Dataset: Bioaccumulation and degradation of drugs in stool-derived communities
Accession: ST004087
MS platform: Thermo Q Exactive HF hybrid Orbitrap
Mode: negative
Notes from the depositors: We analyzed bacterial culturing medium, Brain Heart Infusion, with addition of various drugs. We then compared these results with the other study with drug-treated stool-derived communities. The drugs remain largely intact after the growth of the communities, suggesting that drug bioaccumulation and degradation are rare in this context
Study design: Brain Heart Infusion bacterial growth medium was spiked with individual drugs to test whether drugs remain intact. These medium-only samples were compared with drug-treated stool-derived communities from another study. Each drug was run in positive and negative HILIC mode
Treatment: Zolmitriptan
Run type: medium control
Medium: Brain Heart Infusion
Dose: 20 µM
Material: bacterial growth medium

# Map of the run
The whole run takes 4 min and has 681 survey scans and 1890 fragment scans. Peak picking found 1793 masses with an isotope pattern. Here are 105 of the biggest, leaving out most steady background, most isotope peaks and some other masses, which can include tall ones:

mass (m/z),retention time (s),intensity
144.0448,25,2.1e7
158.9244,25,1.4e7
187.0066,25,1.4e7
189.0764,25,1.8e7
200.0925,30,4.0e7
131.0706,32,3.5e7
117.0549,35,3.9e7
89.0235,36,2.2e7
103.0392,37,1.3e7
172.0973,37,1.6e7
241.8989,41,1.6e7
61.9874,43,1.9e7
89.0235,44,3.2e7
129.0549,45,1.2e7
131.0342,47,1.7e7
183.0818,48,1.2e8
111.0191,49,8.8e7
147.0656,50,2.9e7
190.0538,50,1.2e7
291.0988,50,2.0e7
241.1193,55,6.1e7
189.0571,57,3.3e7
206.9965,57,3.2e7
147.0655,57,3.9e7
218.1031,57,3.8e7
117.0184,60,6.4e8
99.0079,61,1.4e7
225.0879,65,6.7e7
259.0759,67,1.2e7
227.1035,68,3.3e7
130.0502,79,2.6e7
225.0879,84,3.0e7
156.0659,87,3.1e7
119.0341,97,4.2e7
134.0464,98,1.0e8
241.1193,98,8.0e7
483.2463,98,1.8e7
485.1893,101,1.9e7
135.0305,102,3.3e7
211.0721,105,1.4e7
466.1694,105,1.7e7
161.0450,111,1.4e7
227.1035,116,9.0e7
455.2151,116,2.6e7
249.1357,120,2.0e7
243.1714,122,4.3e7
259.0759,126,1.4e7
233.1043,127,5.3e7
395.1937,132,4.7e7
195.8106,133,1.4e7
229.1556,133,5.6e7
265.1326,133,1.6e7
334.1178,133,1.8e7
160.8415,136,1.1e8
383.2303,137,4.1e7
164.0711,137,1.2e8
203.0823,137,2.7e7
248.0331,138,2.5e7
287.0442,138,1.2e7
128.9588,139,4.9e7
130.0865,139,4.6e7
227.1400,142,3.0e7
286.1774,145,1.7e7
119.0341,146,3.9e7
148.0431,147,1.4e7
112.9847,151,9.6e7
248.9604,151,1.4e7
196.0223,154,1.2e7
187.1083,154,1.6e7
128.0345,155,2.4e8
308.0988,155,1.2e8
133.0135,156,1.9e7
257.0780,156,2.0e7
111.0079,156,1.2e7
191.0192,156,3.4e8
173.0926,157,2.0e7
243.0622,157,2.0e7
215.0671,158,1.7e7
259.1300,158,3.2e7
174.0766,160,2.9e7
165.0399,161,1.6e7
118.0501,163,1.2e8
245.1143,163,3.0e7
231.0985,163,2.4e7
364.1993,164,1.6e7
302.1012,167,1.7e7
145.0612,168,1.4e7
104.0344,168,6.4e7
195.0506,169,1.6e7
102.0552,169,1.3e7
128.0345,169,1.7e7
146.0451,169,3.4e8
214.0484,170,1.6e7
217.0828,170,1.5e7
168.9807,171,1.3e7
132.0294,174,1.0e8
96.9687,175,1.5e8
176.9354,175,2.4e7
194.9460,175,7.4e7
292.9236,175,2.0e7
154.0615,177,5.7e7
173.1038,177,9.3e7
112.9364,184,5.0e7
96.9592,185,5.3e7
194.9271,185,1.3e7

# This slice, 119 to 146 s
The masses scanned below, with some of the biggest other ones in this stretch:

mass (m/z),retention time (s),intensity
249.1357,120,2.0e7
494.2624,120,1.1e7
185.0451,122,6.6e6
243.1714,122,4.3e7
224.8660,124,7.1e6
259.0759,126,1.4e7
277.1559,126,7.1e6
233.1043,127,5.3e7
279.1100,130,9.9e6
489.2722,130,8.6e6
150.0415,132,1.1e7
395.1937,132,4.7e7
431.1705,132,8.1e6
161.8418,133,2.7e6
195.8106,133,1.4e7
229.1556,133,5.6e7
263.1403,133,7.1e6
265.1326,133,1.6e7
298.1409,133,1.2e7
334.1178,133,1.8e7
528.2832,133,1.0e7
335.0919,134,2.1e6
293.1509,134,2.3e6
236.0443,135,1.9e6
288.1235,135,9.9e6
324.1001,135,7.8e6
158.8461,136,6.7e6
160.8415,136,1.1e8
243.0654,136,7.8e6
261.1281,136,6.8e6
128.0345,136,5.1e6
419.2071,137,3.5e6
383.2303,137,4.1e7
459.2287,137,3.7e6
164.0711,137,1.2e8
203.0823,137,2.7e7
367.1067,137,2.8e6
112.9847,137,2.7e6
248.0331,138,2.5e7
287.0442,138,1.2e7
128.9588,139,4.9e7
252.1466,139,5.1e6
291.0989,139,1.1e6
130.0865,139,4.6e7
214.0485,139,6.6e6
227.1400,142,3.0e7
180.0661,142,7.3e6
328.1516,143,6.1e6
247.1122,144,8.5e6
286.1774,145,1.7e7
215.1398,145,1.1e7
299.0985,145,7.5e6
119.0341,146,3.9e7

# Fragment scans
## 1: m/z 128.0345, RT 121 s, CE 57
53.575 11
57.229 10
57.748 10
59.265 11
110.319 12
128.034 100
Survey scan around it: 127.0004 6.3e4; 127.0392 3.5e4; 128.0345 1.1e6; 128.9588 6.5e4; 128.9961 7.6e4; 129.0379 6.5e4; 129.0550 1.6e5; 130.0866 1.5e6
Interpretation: Tentative composition C5H6NO3-. A better scan would help confirm this.

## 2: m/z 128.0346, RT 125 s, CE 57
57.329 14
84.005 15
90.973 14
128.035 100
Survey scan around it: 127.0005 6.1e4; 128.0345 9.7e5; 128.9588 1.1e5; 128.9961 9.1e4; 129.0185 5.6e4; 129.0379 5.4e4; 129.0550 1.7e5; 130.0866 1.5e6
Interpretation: Tentative composition C5H6NO3-. This ion alone may not settle the call.

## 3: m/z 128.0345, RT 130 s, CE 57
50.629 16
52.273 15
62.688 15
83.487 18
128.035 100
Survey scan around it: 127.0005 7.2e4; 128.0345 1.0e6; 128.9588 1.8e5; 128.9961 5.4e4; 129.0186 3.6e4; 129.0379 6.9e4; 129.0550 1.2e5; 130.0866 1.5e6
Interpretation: Tentative composition C5H6NO3-. A better scan would help confirm this.

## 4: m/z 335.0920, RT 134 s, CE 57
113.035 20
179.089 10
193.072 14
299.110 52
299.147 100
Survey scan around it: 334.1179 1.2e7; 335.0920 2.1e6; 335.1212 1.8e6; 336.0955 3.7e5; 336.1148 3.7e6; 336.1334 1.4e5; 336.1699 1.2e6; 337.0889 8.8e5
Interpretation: Tentative composition C15H16ClN4O3-. Much of the strong signal is not assigned to this ion.

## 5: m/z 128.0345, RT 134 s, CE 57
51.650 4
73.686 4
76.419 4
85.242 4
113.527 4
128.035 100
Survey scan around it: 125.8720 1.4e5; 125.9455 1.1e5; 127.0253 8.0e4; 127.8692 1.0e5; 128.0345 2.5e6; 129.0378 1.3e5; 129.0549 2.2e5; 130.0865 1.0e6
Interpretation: The ion is C5H6NO3-. A better scan would help confirm this.

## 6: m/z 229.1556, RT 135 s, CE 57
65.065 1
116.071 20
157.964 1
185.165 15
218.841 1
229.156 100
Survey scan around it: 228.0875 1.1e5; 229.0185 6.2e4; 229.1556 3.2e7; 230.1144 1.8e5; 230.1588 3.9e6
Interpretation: Ion C11H21N2O3-, likely [M-H]- of C11H22N2O3; structure open. Estimated probability 0.89. Class: Carboxylic acids and derivatives.
Annotated peaks: 116.071 = C5H10NO2-; 185.165 = C10H21N2O-; 229.156 = C11H21N2O3- (precursor)
Possible structures for C11H22N2O3 [M-H]- (probability): Leucylvaline, CC(C)CC(N)C(=O)NC(C(=O)O)C(C)C: 28%; H-Ile-Val-OH, CCC(C)C(N)C(=O)NC(C(=O)O)C(C)C: 6%; 2-(2-aminohexanoylamino)-3-methylbutanoic acid, CCCCC(N)C(=O)NC(C(=O)O)C(C)C: 4%; something else: 62%

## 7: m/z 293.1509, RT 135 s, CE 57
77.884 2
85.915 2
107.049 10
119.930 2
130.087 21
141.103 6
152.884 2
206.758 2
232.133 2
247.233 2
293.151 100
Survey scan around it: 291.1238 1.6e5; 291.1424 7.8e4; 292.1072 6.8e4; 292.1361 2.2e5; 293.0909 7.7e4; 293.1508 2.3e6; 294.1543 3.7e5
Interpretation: [M-H]- of C15H22N2O4; a weak lead is H-Tyr-Leu-OH, CC(C)CC(NC(=O)C(N)Cc1ccc(O)cc1)C(=O)O or something close to it. Estimated probability 0.52.
Annotated peaks: 107.049 = C7H7O-; 130.087 = C6H12NO2-; 141.103 = C7H13N2O-; 232.133 = C14H18NO2-; 293.151 = C15H21N2O4- (precursor)

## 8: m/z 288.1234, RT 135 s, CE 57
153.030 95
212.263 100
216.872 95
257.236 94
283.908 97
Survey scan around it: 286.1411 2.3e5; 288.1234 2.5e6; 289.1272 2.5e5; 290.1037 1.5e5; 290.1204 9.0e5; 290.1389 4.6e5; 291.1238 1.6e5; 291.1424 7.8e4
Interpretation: The ion is C11H19ClN5O2-. This ion alone may not settle the call. Much of the strong signal is not assigned to this ion.

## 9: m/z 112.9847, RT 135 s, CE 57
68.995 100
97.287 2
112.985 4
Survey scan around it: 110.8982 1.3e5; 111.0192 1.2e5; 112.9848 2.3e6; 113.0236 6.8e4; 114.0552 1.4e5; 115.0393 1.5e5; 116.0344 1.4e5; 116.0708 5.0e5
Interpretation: [M-H]- of C2HF3O2, probably Trifluoroacetic acid, O=C(O)C(F)(F)F. A better scan would help confirm this. Estimated probability 0.78.
Annotated peaks: 68.995 = CF3-; 112.985 = C2F3O2- (precursor)
Possible structures for C2HF3O2 [M-H]- (probability): Trifluoroacetic acid, O=C(O)C(F)(F)F: 78%; something else: 22%

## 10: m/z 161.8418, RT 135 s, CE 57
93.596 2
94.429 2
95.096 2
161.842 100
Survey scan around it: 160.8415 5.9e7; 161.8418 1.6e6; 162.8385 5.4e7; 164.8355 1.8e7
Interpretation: Likely inorganic or metal-containing ion. A better scan would help confirm this. Estimated probability 0.78.

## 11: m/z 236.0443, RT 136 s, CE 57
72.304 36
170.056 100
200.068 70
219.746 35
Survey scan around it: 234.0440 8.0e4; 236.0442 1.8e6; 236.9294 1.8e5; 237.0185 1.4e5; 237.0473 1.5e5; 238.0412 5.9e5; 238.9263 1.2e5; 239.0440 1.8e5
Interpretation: Tentative composition C7H11ClN3O4-. A better scan would help confirm this. Estimated probability 0.82.
Annotated peaks: 170.056 = C6H8N3O3-; 200.068 = C7H10N3O4-

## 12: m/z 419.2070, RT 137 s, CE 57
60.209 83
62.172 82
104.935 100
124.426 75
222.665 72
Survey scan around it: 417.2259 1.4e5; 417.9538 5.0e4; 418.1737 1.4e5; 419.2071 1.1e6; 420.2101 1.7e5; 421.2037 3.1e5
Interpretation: The ion is C18H32ClN4O5-. This ion alone may not settle the call. Much of the strong signal is not assigned to this ion.

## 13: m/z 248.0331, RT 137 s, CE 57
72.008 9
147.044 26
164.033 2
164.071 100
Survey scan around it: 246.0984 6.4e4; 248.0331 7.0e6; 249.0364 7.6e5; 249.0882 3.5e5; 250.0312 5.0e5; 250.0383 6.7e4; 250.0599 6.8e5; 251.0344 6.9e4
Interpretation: Formula candidates: C9H11ClNO5-, score 0.23.

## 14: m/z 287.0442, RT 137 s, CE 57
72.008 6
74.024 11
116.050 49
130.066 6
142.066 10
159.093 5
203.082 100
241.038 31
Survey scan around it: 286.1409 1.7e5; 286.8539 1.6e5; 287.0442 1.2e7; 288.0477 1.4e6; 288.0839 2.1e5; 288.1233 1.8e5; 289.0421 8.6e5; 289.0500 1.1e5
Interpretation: Losses from the precursor: CH2O2 to 241.038. Formula candidates: C11H12ClN2O5-, score 0.27.

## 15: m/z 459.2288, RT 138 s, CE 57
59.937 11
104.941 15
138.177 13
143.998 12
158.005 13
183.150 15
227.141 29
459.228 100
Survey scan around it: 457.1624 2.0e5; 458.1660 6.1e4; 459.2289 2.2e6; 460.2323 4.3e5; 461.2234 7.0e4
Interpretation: Ion C20H35N4O6S-, likely [M-H]- of C20H36N4O6S; structure open. A better scan would help confirm this. Estimated probability 0.85.
Annotated peaks: 143.998 = CH6NO5S-; 183.150 = C10H19N2O-; 459.228 = C20H35N4O6S- (precursor)

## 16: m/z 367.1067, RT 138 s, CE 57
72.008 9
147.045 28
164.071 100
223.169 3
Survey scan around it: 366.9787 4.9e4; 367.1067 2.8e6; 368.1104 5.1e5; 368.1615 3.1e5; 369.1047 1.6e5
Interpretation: Tentative composition C17H19O9-. A better scan would help confirm this. Much of the strong signal is not assigned to this ion.

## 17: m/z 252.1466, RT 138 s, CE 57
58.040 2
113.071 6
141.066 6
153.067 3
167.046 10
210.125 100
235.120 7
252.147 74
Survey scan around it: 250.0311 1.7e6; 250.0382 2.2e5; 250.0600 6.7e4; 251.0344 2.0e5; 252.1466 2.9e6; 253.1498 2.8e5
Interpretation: [M-H]- of C11H19N5O2; a weak lead is Verpacamide A, NC(N)=NCCCC1NC(=O)C2CCCN2C1=O or something close to it. Estimated probability 0.62.
Annotated peaks: 113.071 = C5H9N2O-; 141.066 = C6H9N2O2-; 210.125 = C10H16N3O2-; 235.120 = C11H15N4O2-; 252.147 = C11H18N5O2- (precursor)

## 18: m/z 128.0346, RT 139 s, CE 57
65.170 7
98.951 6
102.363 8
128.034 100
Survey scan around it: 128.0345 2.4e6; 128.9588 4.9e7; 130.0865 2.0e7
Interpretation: The ion is C5H6NO3-. Possibly formed in the source.

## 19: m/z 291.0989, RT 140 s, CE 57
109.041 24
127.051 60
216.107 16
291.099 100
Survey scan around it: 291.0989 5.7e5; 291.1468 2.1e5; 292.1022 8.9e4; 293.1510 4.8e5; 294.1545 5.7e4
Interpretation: Tentative composition C14H15N2O5-. Estimated probability 0.54.
Annotated peaks: 109.041 = C5H5N2O-; 127.051 = C5H7N2O2-; 291.099 = C14H15N2O5- (precursor)

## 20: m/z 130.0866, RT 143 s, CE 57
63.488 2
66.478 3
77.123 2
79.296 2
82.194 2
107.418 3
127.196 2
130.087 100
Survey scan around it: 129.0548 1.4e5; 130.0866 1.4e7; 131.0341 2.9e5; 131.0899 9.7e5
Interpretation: Tentative composition C6H12NO2-. A better scan would help confirm this.

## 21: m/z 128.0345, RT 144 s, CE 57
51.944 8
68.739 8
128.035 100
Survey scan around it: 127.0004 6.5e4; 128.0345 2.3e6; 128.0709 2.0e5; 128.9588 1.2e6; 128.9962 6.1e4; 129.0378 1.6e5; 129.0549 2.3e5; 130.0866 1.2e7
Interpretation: Tentative composition C5H6NO3-. A better scan would help confirm this.

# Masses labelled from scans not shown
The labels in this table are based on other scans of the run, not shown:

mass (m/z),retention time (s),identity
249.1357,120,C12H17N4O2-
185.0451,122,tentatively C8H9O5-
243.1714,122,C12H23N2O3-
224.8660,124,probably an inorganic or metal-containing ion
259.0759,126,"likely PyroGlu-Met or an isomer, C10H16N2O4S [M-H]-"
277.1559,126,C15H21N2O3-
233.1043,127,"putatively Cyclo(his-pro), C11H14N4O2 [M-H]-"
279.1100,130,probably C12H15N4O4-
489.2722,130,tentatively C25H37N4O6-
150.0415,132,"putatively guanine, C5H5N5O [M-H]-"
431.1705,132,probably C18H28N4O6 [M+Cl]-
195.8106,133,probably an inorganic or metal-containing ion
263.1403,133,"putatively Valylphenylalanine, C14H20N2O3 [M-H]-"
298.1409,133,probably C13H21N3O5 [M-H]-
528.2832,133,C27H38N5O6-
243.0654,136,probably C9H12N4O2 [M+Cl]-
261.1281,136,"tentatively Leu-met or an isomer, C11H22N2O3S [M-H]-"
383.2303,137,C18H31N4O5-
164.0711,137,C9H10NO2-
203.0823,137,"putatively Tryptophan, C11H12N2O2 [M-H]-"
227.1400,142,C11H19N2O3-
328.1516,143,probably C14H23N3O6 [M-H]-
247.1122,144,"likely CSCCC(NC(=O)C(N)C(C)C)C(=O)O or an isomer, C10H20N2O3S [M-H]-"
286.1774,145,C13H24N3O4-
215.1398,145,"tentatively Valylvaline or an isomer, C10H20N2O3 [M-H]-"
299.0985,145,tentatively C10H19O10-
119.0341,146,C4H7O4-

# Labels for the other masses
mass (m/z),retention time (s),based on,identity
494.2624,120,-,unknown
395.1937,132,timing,probably [M-H]- of the molecule that gives 431.1705 (C18H28N4O6)
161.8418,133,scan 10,probably an inorganic or metal-containing ion
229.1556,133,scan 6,probably C11H22N2O3 [M-H]-
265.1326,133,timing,probably [M+Cl]- of the molecule that gives 229.1556 (C11H22N2O3)
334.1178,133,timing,probably [M+Cl]- of the molecule that gives 298.1409 (C13H21N3O5)
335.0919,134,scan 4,tentatively C15H16ClN4O3- (the spectrum may be mixed)
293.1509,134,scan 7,"tentatively H-Tyr-Leu-OH or an isomer, C15H22N2O4 [M-H]-"
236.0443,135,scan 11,tentatively C7H11ClN3O4-
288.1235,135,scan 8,probably C11H19ClN5O2- (the spectrum may be mixed)
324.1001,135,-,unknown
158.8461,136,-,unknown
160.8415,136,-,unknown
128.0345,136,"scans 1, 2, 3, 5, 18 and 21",tentatively C5H6NO3-
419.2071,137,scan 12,probably C18H32ClN4O5- (the spectrum may be mixed)
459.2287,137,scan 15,probably C20H36N4O6S [M-H]-
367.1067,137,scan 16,tentatively C17H19O9- (the spectrum may be mixed)
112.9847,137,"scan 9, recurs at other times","likely Trifluoroacetic acid, C2HF3O2 [M-H]-, usually a lab contaminant (perhaps background, or a peak's tail)"
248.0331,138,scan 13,unknown
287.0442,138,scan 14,unknown
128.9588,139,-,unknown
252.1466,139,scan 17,"tentatively Verpacamide A or an isomer, C11H19N5O2 [M-H]-"
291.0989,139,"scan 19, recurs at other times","tentatively C14H15N2O5- (perhaps background, or a peak's tail)"
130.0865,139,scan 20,tentatively C6H12NO2-
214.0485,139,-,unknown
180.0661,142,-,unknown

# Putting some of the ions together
- At 132 s, 2 masses probably come from one molecule, C18H28N4O6: 431.1705 [M+Cl]- and 395.1937 [M-H]-.
- At 133 s, 2 masses probably come from one molecule, C11H22N2O3: 229.1556 [M-H]- and 265.1326 [M+Cl]-.
- At 133 s, 2 masses probably come from one molecule, C13H21N3O5: 298.1409 [M-H]- and 334.1178 [M+Cl]-.